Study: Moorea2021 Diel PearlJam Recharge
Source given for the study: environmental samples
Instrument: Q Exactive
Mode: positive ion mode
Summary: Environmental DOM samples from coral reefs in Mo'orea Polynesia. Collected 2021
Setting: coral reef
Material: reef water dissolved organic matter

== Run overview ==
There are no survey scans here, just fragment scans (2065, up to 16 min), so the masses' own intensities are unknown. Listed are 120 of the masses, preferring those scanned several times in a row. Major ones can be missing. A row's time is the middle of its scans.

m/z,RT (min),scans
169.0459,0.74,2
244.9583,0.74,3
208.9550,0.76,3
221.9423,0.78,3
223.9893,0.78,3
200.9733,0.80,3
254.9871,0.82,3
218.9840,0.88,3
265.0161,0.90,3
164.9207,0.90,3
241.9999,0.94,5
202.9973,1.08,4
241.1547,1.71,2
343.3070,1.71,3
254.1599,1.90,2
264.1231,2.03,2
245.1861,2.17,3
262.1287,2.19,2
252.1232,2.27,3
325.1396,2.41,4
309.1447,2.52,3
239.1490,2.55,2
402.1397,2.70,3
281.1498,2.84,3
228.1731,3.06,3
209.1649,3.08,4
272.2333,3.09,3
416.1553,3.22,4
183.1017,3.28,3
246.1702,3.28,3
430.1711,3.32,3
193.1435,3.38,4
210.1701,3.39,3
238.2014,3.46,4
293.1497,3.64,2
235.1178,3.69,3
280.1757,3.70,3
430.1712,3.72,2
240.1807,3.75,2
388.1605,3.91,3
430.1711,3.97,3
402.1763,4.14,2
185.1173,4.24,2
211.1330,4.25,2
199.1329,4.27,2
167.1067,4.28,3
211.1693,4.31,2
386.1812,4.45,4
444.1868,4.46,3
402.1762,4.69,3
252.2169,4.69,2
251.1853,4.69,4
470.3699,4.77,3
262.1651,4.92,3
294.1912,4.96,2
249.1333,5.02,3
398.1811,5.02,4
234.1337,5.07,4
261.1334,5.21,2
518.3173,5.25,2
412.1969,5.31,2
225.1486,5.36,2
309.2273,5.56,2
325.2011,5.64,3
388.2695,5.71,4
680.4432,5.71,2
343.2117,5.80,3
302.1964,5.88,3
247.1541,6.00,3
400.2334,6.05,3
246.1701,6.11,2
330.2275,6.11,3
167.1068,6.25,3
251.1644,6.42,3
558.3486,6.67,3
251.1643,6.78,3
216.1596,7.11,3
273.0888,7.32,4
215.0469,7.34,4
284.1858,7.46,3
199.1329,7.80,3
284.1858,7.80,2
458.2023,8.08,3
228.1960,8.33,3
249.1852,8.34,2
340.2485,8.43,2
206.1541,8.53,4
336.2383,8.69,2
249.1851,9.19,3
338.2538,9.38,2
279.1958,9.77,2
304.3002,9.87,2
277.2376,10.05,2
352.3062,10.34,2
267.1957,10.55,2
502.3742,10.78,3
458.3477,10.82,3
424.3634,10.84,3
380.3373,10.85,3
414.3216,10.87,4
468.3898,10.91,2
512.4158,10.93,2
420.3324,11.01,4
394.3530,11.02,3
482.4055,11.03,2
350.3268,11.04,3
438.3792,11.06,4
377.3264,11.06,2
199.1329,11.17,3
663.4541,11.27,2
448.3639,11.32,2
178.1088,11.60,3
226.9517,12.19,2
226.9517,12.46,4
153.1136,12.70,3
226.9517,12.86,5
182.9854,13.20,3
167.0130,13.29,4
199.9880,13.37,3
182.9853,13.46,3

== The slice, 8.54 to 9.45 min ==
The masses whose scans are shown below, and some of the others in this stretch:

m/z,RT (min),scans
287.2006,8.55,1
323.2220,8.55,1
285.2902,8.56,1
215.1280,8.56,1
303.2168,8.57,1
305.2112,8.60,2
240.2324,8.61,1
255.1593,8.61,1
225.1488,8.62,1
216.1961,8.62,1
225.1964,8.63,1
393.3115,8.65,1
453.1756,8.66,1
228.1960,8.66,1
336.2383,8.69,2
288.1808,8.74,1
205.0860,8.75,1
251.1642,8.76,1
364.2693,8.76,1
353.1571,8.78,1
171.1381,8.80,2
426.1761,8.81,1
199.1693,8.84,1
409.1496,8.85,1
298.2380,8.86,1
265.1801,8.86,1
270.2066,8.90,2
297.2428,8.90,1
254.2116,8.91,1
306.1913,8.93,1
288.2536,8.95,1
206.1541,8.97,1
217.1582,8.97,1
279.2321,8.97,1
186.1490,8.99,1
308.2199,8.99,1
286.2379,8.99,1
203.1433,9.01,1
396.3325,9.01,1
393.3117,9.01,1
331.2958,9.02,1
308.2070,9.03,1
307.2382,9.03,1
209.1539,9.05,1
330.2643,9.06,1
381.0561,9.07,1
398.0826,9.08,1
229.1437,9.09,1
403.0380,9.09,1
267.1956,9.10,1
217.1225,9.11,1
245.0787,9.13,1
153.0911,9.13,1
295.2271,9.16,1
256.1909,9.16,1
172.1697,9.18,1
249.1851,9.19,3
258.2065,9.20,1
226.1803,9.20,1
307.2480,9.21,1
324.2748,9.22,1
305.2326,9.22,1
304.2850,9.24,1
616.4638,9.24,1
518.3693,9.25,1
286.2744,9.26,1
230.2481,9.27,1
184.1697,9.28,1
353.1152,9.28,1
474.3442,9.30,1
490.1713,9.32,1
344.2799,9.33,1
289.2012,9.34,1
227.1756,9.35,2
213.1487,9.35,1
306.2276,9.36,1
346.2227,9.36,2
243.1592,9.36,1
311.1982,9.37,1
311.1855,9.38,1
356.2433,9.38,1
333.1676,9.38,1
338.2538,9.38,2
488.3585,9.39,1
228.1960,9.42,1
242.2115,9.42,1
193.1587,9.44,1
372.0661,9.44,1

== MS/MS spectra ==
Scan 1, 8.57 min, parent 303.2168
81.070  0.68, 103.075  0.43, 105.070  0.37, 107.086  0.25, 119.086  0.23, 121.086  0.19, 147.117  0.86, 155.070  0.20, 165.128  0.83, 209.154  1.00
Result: Likely formula C16H30O5 ([M+H]+, ion C16H31O5+). (p = 0.85). Class: Fatty Acyls.
Peaks:
- 81.070: C6H9+
- 103.075: C5H11O2+
- 105.070: C8H9+
- 107.086: C8H11+
- 119.086: C9H11+
- 121.086: C5H13O3+ loss of C11H18O2
- 147.117: C11H15+
- 155.070: C8H11O3+
- 165.128: C11H17O+
- 209.154: C13H21O2+

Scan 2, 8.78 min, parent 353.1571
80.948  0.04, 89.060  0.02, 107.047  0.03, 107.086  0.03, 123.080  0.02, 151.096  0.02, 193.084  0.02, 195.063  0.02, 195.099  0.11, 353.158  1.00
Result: Likely formula C16H26O7 ([M+Na]+, ion C16H26NaO7+). (p = 0.96).
Peaks:
- 89.060: C4H9O2+
- 107.047: C5H8NaO+
- 107.086: C8H11+
- 123.080: C8H11O+
- 151.096: C6H15O4+
- 193.084: C9H14NaO3+ loss of C7H12O4
- 195.063: C8H12NaO4+ loss of C8H14O3
- 195.099: C9H16NaO3+ loss of C7H10O4
- 353.158: C16H26NaO7+ precursor

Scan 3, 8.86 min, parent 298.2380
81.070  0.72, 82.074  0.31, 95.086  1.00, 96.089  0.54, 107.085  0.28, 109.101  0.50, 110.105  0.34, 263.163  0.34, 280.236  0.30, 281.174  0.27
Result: The ion is C17H32NO3+. (p = 0.97).
Peaks:
- 81.070: C6H9+
- 95.086: C7H11+
- 107.085: C8H11+ loss of C9H21NO3
- 109.101: C8H13+ loss of C9H19NO3

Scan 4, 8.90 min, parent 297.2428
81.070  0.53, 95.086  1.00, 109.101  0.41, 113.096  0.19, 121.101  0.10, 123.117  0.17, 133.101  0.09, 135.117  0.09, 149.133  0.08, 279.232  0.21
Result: The ion is C18H33O3+. (p = 1.00).
Peaks:
- 81.070: C6H9+
- 95.086: C7H11+
- 109.101: C8H13+ loss of C10H20O3
- 113.096: C7H13O+ loss of C11H20O2
- 121.101: C9H13+ loss of C9H20O3
- 123.117: C9H15+ loss of C9H18O3
- 133.101: C10H13+
- 135.117: C10H15+ loss of C8H18O3
- 149.133: C11H17+ loss of C7H16O3
- 279.232: C18H31O2+ loss of H2O

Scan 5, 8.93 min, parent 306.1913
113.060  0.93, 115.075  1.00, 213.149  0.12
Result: The ion is C14H28NO6+. (p = 0.98).
Peaks:
- 113.060: C6H9O2+ loss of C8H19NO4
- 115.075: C6H11O2+ loss of C8H17NO4
- 213.149: C12H21O3+ loss of C2H7NO3

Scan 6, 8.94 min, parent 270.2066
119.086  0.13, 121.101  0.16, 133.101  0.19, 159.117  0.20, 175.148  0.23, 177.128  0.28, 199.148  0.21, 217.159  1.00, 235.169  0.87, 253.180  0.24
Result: Likely formula C15H24O3 ([M+NH4]+, ion C15H28NO3+). (p = 1.00).
Peaks:
- 119.086: C9H11+
- 121.101: C9H13+ loss of C6H15NO3
- 133.101: C10H13+
- 159.117: C12H15+
- 175.148: C13H19+
- 177.128: C12H17O+
- 199.148: C15H19+
- 217.159: C15H21O+ loss of 2 H2O + NH3
- 235.169: C15H23O2+ loss of H2O + NH3
- 253.180: C15H25O3+ loss of NH3

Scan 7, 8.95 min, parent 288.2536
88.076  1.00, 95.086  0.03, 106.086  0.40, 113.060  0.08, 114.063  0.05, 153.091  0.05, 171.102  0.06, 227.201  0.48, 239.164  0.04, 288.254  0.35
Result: Level 3: C16H33NO3 | [M+H]+ | Lauryl diethanolamide or isomer | CCCCCCCCCCCC(=O)N(CCO)CCO The spectrum does not place double bonds or branches.
Peaks:
- 88.076: C4H10NO+
- 95.086: C7H11+
- 106.086: C4H12NO2+ loss of C12H22O
- 227.201: C14H27O2+ loss of C2H7NO
- 288.254: C16H34NO3+ precursor

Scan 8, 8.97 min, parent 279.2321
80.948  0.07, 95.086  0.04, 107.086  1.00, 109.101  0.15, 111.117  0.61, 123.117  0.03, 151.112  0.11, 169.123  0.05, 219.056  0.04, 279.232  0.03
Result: The ion is C18H31O2+. (p = 0.99).
Peaks:
- 95.086: C7H11+ loss of C11H20O2
- 107.086: C8H11+ loss of C10H20O2
- 109.101: C8H13+ loss of C10H18O2
- 111.117: C8H15+ loss of C10H16O2
- 151.112: C10H15O+ loss of C8H16O
- 169.123: C10H17O2+ loss of C8H14
- 279.232: C18H31O2+ precursor

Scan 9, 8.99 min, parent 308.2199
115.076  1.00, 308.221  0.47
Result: The ion is C16H31NNaO3+. This ion alone may not settle the call. (p = 0.95).
Peaks:
- 115.076: C6H11O2+ loss of C10H20NNaO
- 308.221: C16H31NNaO3+ precursor

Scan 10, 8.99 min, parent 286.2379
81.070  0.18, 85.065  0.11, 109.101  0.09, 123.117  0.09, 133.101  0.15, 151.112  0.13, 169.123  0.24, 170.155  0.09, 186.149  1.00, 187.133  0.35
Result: The ion is C16H32NO3+. (p = 0.97).
Peaks:
- 81.070: C6H9+
- 85.065: C5H9O+
- 109.101: C8H13+ loss of C8H19NO3
- 123.117: C9H15+ loss of C7H17NO3
- 133.101: C10H13+
- 151.112: C10H15O+
- 169.123: C10H17O2+ loss of C6H15NO
- 170.155: C10H20NO+ loss of C6H12O2
- 186.149: C10H20NO2+ loss of C6H12O
- 187.133: C10H19O3+ loss of C6H13N

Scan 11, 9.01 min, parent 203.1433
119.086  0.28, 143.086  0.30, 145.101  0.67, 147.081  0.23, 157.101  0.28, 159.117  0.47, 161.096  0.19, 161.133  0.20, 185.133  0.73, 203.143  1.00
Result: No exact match. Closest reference: Dihydrojasmonic Acid, CCCCCC1C(=O)CCC1CC(=O)O ([M+H-2H2O]+ 177.1274), shifted by +26.0157 (+C2H2). 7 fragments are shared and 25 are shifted. That gives C14H19O+. Suggests C2H2 more (two carbons and a double bond). The formula is firmer than the structure.
Peaks:
- 119.086: C9H11+ loss of C5H8O
- 143.086: C11H11+ loss of C3H8O
- 145.101: C11H13+ loss of C3H6O
- 147.081: C10H11O+ loss of C4H8
- 157.101: C12H13+ loss of C2H6O
- 159.117: C12H15+ loss of C2H4O
- 161.096: C11H13O+ loss of C3H6
- 161.133: C12H17+ loss of C2H2O
- 185.133: C14H17+ loss of H2O
- 203.143: C14H19O+ precursor

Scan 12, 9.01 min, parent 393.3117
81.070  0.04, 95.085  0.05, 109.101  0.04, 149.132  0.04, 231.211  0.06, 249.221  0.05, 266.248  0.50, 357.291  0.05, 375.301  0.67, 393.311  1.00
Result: The ion is C23H41N2O3+. (p = 0.97).
Peaks:
- 81.070: C6H9+
- 95.085: C7H11+
- 109.101: C8H13+
- 149.132: C11H17+
- 231.211: C17H27+ loss of C6H14N2O3
- 249.221: C17H29O+ loss of C6H12N2O2
- 266.248: C17H32NO+ loss of C6H9NO2
- 357.291: C23H37N2O+ loss of 2 H2O
- 375.301: C23H39N2O2+ loss of H2O
- 393.311: C23H41N2O3+ precursor

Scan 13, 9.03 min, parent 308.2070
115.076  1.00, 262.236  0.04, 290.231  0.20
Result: The ion is C14H30NO6+. (p = 0.91).
Peaks:
- 115.076: C6H11O2+ loss of C8H19NO4

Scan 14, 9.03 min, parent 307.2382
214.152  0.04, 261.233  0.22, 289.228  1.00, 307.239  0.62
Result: The ion is C18H31N2O2+. (p = 0.99).
Peaks:
- 261.233: C17H29N2+ loss of CH2O2
- 289.228: C18H29N2O+ loss of H2O
- 307.239: C18H31N2O2+ precursor

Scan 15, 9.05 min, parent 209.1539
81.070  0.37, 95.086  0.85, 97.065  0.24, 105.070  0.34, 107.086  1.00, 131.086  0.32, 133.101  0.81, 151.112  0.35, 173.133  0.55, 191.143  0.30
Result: The ion is C13H21O2+. (p = 1.00).
Peaks:
- 81.070: C6H9+ loss of C7H12O2
- 95.086: C7H11+ loss of C6H10O2
- 97.065: C6H9O+ loss of C7H12O
- 105.070: C8H9+ loss of C5H12O2
- 107.086: C8H11+ loss of C5H10O2
- 131.086: C10H11+
- 133.101: C10H13+ loss of C3H8O2
- 151.112: C10H15O+ loss of C3H6O
- 173.133: C13H17+ loss of 2 H2O
- 191.143: C13H19O+ loss of H2O

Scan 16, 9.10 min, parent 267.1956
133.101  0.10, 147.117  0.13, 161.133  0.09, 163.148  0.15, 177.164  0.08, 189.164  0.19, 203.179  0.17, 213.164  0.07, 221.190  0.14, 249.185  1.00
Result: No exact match. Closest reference: 12,15-dihydroxy-7-methyl-8-oxabicyclo[11.3.0]hexadeca-2,10-dien-9-one, CC1CCCC=CC2CC(O)CC2C(O)C=CC(=O)O1 ([M+H-H2O]+ 263.1642), shifted by +4.0313 (+H4). (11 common, 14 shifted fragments) That gives C16H27O3+. The link is tentative.
Peaks:
- 133.101: C10H13+ loss of C6H14O3
- 147.117: C11H15+ loss of C5H12O3
- 161.133: C12H17+ loss of C4H10O3
- 163.148: C12H19+ loss of C4H8O3
- 177.164: C13H21+ loss of C3H6O3
- 189.164: C14H21+ loss of C2H6O3
- 203.179: C15H23+ loss of CH2O2 + H2O
- 213.164: C16H21+ loss of 3 H2O
- 221.190: C15H25O+ loss of CH2O2
- 249.185: C16H25O2+ loss of H2O

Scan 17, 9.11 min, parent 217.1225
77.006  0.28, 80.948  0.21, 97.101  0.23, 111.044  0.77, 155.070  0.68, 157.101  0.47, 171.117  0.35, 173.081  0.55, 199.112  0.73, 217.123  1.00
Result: The ion is C14H17O2+. (p = 0.99).
Peaks:
- 97.101: C7H13+ loss of C7H4O2
- 111.044: C6H7O2+ loss of C8H10
- 157.101: C12H13+ loss of C2H4O2
- 171.117: C13H15+ loss of CH2O2
- 199.112: C14H15O+ loss of H2O
- 217.123: C14H17O2+ precursor

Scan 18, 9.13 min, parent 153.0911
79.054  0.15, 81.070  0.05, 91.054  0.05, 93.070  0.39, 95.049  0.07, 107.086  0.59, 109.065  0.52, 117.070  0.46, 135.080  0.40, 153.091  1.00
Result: The ion is C9H13O2+. (p = 1.00).
Peaks:
- 79.054: C6H7+ loss of C3H6O2
- 81.070: C6H9+ loss of C3H4O2
- 91.054: C7H7+ loss of C2H6O2
- 93.070: C7H9+ loss of C2H4O2
- 95.049: C6H7O+ loss of C3H6O
- 107.086: C8H11+ loss of CH2O2
- 109.065: C7H9O+ loss of C2H4O
- 117.070: C9H9+ loss of 2 H2O
- 135.080: C9H11O+ loss of H2O
- 153.091: C9H13O2+ precursor

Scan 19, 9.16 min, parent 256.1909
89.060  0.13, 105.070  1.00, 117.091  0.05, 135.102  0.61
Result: Likely formula C14H22O3 ([M+NH4]+, ion C14H26NO3+). (p = 0.93). Class: Benzene and substituted derivatives.
Candidates for C14H22O3 [M+NH4]+, with the chance of each:
- CCOCCOCCOC(C)c1ccccc1 (in silico) (0.15)
- none of these (0.85)
Peaks:
- 105.070: C8H9+
- 117.091: C6H13O2+ loss of C8H13NO
- 135.102: C6H15O3+ loss of C8H11N

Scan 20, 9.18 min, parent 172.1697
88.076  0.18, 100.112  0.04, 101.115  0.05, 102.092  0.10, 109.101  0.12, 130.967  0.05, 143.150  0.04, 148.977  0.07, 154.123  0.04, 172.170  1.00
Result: Likely formula C10H21NO ([M+H]+, ion C10H22NO+). (p = 0.94).
Candidates for C10H21NO [M+H]+, with the chance of each:
- Decanamide, CCCCCCCCCC(N)=O (0.12)
- N,N-Dimethyloctanamide, CCCCCCCC(=O)N(C)C (0.07)
- none of these (0.81)
Peaks:
- 88.076: C4H10NO+ loss of C6H12
- 100.112: C6H14N+ loss of C4H8O
- 102.092: C5H12NO+ loss of C5H10
- 109.101: C8H13+
- 172.170: C10H22NO+ precursor

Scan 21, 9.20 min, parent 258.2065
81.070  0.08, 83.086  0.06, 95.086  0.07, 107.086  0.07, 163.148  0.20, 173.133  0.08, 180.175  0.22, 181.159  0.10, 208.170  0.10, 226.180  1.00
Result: The ion is C14H28NO3+. (p = 1.00).
Peaks:
- 81.070: C6H9+ loss of C8H19NO3
- 83.086: C6H11+ loss of C8H17NO3
- 95.086: C7H11+ loss of C7H17NO3
- 107.086: C8H11+
- 163.148: C12H19+
- 173.133: C13H17+
- 180.175: C12H22N+ loss of C2H6O3
- 181.159: C12H21O+ loss of C2H7NO2
- 208.170: C13H22NO+
- 226.180: C13H24NO2+ loss of CH4O

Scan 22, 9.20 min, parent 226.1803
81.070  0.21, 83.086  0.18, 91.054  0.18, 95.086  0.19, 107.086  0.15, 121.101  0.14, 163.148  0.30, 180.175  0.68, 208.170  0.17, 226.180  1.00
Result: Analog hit: Brassylic acid | O=C(O)CCCCCCCCCCCC(=O)O | [M+H-H2O]+ | delta -0.9840 | +HN -O. (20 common, 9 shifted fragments) Ion formula C13H24NO2+. The scaffold is a hypothesis.
Peaks:
- 81.070: C6H9+ loss of C7H15NO2
- 83.086: C6H11+ loss of C7H13NO2
- 91.054: C7H7+
- 95.086: C7H11+ loss of C6H13NO2
- 107.086: C8H11+ loss of C5H13NO2
- 121.101: C9H13+ loss of C4H11NO2
- 163.148: C12H19+ loss of CH5NO2
- 180.175: C12H22N+ loss of CH2O2
- 208.170: C13H22NO+ loss of H2O
- 226.180: C13H24NO2+ precursor

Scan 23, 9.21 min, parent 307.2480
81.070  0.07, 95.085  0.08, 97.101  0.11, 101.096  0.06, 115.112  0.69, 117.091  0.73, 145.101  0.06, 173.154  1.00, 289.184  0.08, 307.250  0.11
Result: Likely formula C16H34O5 ([M+H]+, ion C16H35O5+). (p = 0.98).
Peaks:
- 81.070: C6H9+
- 95.085: C7H11+
- 97.101: C7H13+
- 101.096: C6H13O+
- 115.112: C7H15O+ loss of C9H20O4
- 117.091: C6H13O2+ loss of C10H22O3
- 145.101: C11H13+
- 173.154: C10H21O2+ loss of C6H14O3
- 307.250: C16H35O5+ precursor

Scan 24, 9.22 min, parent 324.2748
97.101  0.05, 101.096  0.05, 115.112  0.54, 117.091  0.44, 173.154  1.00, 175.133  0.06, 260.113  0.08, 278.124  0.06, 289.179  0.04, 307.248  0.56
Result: Appears at about the same time as scan 23, and together they fit one molecule, C16H34O5, as [M+H]+ there and [M+NH4]+ here. So this ion is probably C16H38NO5+.
Candidates for C16H34O5 [M+NH4]+, with the chance of each:
- CCCCOCC(C)OCC(C)OCC(C)OCC(C)O (0.45)
- 3-[3-[3-(3-butoxypropoxy)propoxy]propoxy]propan-1-ol, CCCCOCCCOCCCOCCCOCCCO (0.16)
- 2-[2-[2-(2-butoxypropoxy)propoxy]propoxy]propan-1-ol, CCCCOC(C)COC(C)COC(C)COC(C)CO (0.04)
- none of these (0.35)
Peaks:
- 97.101: C7H13+
- 101.096: C6H13O+
- 115.112: C7H15O+
- 117.091: C6H13O2+
- 173.154: C10H21O2+
- 175.133: C9H19O3+
- 307.248: C16H35O5+ loss of NH3

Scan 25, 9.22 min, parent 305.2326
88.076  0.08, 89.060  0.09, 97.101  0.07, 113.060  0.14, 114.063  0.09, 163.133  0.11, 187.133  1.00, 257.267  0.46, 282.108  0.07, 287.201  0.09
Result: Likely formula C16H32O5 ([M+H]+, ion C16H33O5+). (p = 0.96).
Candidates for C16H32O5 [M+H]+, with the chance of each:
- CCCCOCCOCCOC(=O)CCCCCCCO (in silico) (0.13)
- none of these (0.87)
Peaks:
- 89.060: C4H9O2+
- 97.101: C7H13+
- 113.060: C6H9O2+
- 163.133: C8H19O3+ loss of C8H14O2
- 187.133: C10H19O3+ loss of C6H14O2

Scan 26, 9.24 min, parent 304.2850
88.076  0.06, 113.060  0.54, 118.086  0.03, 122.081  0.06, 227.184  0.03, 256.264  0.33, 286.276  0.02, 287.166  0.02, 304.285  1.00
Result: The ion is C17H38NO3+. (p = 0.99). Class: Organonitrogen compounds.
Peaks:
- 88.076: C4H10NO+
- 113.060: C6H9O2+
- 118.086: C5H12NO2+ loss of C12H26O
- 122.081: C4H12NO3+ loss of C13H26
- 256.264: C16H34NO+ loss of CH4O2
- 304.285: C17H38NO3+ precursor

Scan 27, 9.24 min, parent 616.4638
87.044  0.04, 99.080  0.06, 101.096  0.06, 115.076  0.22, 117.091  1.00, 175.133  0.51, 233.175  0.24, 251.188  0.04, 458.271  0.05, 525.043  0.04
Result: PPG (10), CC(O)COC(C)COC(C)COC(C)COC(C)COC(C)COC(C)COC(C)COC(C)COC(C)CO or a close isomer (C30H62O11, [M+NH4]+). (p = 0.94).
Candidates for C30H62O11 [M+NH4]+, with the chance of each:
- PPG (10), CC(O)COC(C)COC(C)COC(C)COC(C)COC(C)COC(C)COC(C)COC(C)COC(C)CO (0.47)
- CC(O)COC(C)COC(C)COC(C)COC(C)COCC(C)OCC(C)OCC(C)OCC(C)OCC(C)O (0.10)
- none of these (0.43)
Peaks:
- 99.080: C6H11O+
- 101.096: C6H13O+
- 115.076: C6H11O2+
- 117.091: C6H13O2+
- 175.133: C9H19O3+
- 233.175: C12H25O4+

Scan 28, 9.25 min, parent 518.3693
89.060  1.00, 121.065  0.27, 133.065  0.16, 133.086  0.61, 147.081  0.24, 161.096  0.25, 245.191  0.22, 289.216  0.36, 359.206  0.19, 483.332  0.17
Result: Likely formula C27H48O8 ([M+NH4]+, ion C27H52NO8+). (p = 0.98). Class: Benzene and substituted derivatives.
Peaks:
- 121.065: C8H9O+
- 133.065: C9H9O+
- 147.081: C10H11O+
- 161.096: C11H13O+
- 245.191: C17H25O+
- 359.206: C18H31O7+ loss of C9H21NO
- 483.332: C27H47O7+ loss of H2O + NH3

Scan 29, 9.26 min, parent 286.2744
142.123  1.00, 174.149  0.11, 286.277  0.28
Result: The ion is C17H36NO2+. (p = 0.99).
Peaks:
- 142.123: C8H16NO+ loss of C9H20O
- 174.149: C9H20NO2+ loss of C8H16
- 286.277: C17H36NO2+ precursor

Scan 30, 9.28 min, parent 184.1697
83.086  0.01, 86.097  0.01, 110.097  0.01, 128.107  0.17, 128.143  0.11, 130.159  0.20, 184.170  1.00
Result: Likely formula C11H21NO ([M+H]+, ion C11H22NO+). (p = 0.98).
Candidates for C11H21NO [M+H]+, with the chance of each:
- N,N-dibutylprop-2-enamide, C=CC(=O)N(CCCC)CCCC (0.14)
- none of these (0.86)
Peaks:
- 83.086: C6H11+ loss of C5H11NO
- 110.097: C7H12N+ loss of C4H10O
- 128.107: C7H14NO+ loss of C4H8
- 128.143: C8H18N+ loss of C3H4O
- 130.159: C8H20N+ loss of C3H2O
- 184.170: C11H22NO+ precursor

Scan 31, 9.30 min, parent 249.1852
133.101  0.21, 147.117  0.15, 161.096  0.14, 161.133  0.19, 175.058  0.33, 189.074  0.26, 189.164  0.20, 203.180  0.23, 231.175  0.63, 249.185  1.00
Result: The ion is C16H25O2+. (p = 1.00).
Peaks:
- 133.101: C10H13+ loss of C6H12O2
- 147.117: C11H15+ loss of C5H10O2
- 161.096: C11H13O+ loss of C5H12O
- 161.133: C12H17+ loss of C4H8O2
- 189.164: C14H21+ loss of C2H4O2
- 203.180: C15H23+ loss of CH2O2
- 231.175: C16H23O+ loss of H2O
- 249.185: C16H25O2+ precursor

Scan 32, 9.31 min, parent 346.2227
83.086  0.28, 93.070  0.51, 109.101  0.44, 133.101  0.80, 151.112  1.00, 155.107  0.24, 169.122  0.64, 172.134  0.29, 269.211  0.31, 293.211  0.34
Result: The ion is C17H32NO6+. This ion alone may not settle the call. (p = 0.92).
Peaks:
- 83.086: C6H11+
- 93.070: C7H9+
- 109.101: C8H13+
- 133.101: C10H13+
- 151.112: C10H15O+ loss of C7H17NO5
- 155.107: C9H15O2+ loss of C8H17NO4
- 169.122: C10H17O2+ loss of C7H15NO4
- 172.134: C9H18NO2+ loss of C8H14O4
- 269.211: C16H29O3+ loss of CH3NO3

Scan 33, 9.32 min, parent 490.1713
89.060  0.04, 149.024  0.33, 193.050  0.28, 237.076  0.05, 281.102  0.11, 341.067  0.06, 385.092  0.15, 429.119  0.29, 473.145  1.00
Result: Likely formula C24H24O10 ([M+NH4]+, ion C24H28NO10+). (p = 0.99).
Candidates for C24H24O10 [M+NH4]+, with the chance of each:
- O=C1OCCOCCOC(=O)c2ccc(cc2)C(=O)OCCOCCOC(=O)c2ccc1cc2 (0.22)
- O=C1OCCOCCOC(=O)c2cccc(c2)C(=O)OCCOCCOC(=O)c2cccc1c2 (0.13)
- O=C1OCCOCCOC(=O)c2ccccc2C(=O)OCCOCCOC(=O)c2ccccc21 (0.05)
- none of these (0.60)
Peaks:
- 149.024: C8H5O3+
- 193.050: C10H9O4+
- 237.076: C12H13O5+
- 281.102: C14H17O6+
- 341.067: C18H13O7+ loss of C6H15NO3
- 385.092: C20H17O8+ loss of C4H11NO2
- 429.119: C22H21O9+ loss of C2H7NO
- 473.145: C24H25O10+ loss of NH3

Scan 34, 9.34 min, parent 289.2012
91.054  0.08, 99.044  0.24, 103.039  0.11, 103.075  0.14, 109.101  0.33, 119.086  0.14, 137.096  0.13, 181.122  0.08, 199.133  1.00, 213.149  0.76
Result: Likely formula C15H28O5 ([M+H]+, ion C15H29O5+). (p = 0.94).
Peaks:
- 91.054: C7H7+
- 99.044: C5H7O2+ loss of C10H22O3
- 103.039: C4H7O3+ loss of C11H22O2
- 103.075: C5H11O2+ loss of C10H18O3
- 109.101: C8H13+ loss of C7H16O5
- 119.086: C9H11+
- 137.096: C9H13O+
- 199.133: C11H19O3+ loss of C4H10O2
- 213.149: C12H21O3+ loss of C3H8O2

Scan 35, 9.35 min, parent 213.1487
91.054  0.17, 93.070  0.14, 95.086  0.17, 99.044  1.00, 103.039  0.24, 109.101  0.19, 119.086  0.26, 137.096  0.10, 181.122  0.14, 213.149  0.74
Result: The ion is C12H21O3+. (p = 1.00).
Peaks:
- 91.054: C7H7+
- 93.070: C7H9+ loss of C5H12O3
- 95.086: C7H11+ loss of C5H10O3
- 99.044: C5H7O2+ loss of C7H14O
- 103.039: C4H7O3+ loss of C8H14
- 109.101: C8H13+ loss of C4H8O3
- 119.086: C9H11+
- 137.096: C9H13O+ loss of C3H8O2
- 181.122: C11H17O2+ loss of CH4O
- 213.149: C12H21O3+ precursor

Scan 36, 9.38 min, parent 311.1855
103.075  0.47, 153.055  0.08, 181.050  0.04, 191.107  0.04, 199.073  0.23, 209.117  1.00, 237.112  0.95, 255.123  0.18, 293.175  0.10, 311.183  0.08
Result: Best ion formula, uncertain: C17H27O5+. (p = 0.83).
Peaks:
- 103.075: C5H11O2+
- 153.055: C8H9O3+ loss of C9H18O2
- 209.117: C12H17O3+ loss of C5H10O2
- 237.112: C13H17O4+ loss of C4H10O
- 255.123: C13H19O5+ loss of C4H8
- 293.175: C17H25O4+ loss of H2O
- 311.183: C17H27O5+ precursor

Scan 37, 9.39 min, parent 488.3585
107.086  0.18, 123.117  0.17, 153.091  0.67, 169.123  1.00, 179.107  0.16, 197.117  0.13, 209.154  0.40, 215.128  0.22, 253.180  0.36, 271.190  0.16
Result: Likely formula C26H46O7 ([M+NH4]+, ion C26H50NO7+). (p = 0.96).
Peaks:
- 107.086: C8H11+
- 123.117: C9H15+
- 153.091: C9H13O2+
- 169.123: C10H17O2+
- 179.107: C11H15O2+
- 197.117: C11H17O3+
- 209.154: C13H21O2+
- 215.128: C11H19O4+
- 253.180: C15H25O3+
- 271.190: C15H27O4+

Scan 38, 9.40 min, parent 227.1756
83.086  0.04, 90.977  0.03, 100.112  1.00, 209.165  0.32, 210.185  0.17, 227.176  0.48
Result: The ion is C12H23N2O2+. (p = 1.00).
Peaks:
- 83.086: C6H11+ loss of C6H12N2O2
- 100.112: C6H14N+ loss of C6H9NO2
- 209.165: C12H21N2O+ loss of H2O
- 227.176: C12H23N2O2+ precursor

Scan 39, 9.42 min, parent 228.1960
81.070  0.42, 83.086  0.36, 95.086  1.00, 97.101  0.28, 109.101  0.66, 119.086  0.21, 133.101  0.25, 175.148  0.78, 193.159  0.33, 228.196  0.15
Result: The ion is C13H26NO2+. (p = 1.00). Class: Fatty Acyls.
Peaks:
- 81.070: C6H9+ loss of C7H17NO2
- 83.086: C6H11+ loss of C7H15NO2
- 95.086: C7H11+ loss of C6H15NO2
- 97.101: C7H13+ loss of C6H13NO2
- 109.101: C8H13+ loss of C5H13NO2
- 119.086: C9H11+
- 133.101: C10H13+
- 175.148: C13H19+ loss of 2 H2O + NH3
- 193.159: C13H21O+ loss of H2O + NH3
- 228.196: C13H26NO2+ precursor

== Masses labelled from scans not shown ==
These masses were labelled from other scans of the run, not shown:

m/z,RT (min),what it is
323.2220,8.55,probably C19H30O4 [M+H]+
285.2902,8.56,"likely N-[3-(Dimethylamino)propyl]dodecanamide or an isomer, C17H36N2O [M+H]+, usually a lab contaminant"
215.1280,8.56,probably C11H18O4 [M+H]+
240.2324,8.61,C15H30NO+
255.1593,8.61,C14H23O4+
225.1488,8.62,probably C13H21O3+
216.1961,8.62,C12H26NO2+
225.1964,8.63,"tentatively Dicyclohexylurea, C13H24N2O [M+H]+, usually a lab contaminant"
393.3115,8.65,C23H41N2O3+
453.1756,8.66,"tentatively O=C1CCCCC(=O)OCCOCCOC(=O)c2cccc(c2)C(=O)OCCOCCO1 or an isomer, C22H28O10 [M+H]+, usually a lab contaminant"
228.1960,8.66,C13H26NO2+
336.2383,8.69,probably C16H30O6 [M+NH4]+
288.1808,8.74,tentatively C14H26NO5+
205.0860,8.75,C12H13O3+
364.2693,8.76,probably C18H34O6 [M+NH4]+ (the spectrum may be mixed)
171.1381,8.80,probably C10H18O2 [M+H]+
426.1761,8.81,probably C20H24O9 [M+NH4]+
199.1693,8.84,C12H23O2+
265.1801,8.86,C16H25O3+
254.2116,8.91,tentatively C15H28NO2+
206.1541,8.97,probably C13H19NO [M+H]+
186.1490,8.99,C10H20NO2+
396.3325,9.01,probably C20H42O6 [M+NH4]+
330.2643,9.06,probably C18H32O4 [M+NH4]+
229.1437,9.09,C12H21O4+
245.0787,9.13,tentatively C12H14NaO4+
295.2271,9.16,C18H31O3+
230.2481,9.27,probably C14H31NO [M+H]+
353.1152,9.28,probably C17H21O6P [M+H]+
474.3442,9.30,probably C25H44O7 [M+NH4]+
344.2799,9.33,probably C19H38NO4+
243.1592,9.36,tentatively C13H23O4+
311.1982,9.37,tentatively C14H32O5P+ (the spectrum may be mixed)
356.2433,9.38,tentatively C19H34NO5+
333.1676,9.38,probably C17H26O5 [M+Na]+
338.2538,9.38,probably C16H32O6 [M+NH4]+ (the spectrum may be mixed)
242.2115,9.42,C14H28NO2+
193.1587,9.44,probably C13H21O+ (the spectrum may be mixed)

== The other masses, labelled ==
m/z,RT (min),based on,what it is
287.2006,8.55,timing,probably [M+H-2H2O]+ of the molecule that gives 323.2220 (C19H30O4)
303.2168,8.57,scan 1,probably C16H30O5 [M+H]+
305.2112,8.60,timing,probably [M+H-H2O]+ of the molecule that gives 323.2220 (C19H30O4)
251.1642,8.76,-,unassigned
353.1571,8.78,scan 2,probably C16H26O7 [M+Na]+
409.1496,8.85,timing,probably [M+H]+ of the molecule that gives 426.1761 (C20H24O9)
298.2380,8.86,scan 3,C17H32NO3+
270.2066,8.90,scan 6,probably C15H24O3 [M+NH4]+
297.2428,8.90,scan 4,C18H33O3+
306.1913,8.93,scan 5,C14H28NO6+
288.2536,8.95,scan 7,"tentatively Lauryl diethanolamide or an isomer, C16H33NO3 [M+H]+, usually a lab contaminant"
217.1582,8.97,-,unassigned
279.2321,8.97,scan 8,C18H31O2+
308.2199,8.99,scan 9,probably C16H31NNaO3+
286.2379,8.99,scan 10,C16H32NO3+
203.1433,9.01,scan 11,C14H19O+
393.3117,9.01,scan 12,C23H41N2O3+
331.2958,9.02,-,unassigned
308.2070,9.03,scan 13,C14H30NO6+
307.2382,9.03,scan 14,C18H31N2O2+
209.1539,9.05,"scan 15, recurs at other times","C13H21O2+ (perhaps background, or a peak's tail)"
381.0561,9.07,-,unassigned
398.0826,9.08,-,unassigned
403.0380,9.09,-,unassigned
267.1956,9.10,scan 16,C16H27O3+
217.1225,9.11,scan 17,C14H17O2+
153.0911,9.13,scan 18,C9H13O2+
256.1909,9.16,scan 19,probably C14H22O3 [M+NH4]+
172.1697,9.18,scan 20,probably C10H21NO [M+H]+
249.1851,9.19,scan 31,C16H25O2+
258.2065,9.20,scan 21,C14H28NO3+
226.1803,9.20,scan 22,C13H24NO2+
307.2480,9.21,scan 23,probably C16H34O5 [M+H]+
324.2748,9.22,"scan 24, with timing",probably [M+NH4]+ of the molecule that gives 307.2480 (C16H34O5)
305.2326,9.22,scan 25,probably C16H32O5 [M+H]+
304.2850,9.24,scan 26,C17H38NO3+
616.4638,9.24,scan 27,"PPG (10) or an isomer, C30H62O11 [M+NH4]+, usually a lab contaminant"
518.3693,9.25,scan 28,probably C27H48O8 [M+NH4]+
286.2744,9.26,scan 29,C17H36NO2+
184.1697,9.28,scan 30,probably C11H21NO [M+H]+
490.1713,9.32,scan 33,probably C24H24O10 [M+NH4]+
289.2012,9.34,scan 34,probably C15H28O5 [M+H]+
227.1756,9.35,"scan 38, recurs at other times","C12H23N2O2+ (perhaps background, or a peak's tail)"
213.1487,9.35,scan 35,C12H21O3+
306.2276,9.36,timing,probably [M+NH4]+ of the molecule that gives 289.2012 (C15H28O5)
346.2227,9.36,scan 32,probably C17H32NO6+
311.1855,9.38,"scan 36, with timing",probably [M+H]+ of the molecule that gives 333.1676 (C17H26O5)
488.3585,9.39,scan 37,probably C26H46O7 [M+NH4]+
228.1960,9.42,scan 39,C13H26NO2+
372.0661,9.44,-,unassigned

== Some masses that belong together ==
- At 8.55 min, 3 masses probably come from one molecule, C19H30O4: 323.2220 [M+H]+, 305.2112 [M+H-H2O]+ and 287.2006 [M+H-2H2O]+.
- At 8.81 min, 2 masses probably come from one molecule, C20H24O9: 426.1761 [M+NH4]+ and 409.1496 [M+H]+.
- At 9.21 min, 2 masses probably come from one molecule, C16H34O5: 307.2480 [M+H]+ and 324.2748 [M+NH4]+.
- At 9.34 min, 2 masses probably come from one molecule, C15H28O5: 289.2012 [M+H]+ and 306.2276 [M+NH4]+.
- At 9.38 min, 2 masses probably come from one molecule, C17H26O5: 333.1676 [M+Na]+ and 311.1855 [M+H]+.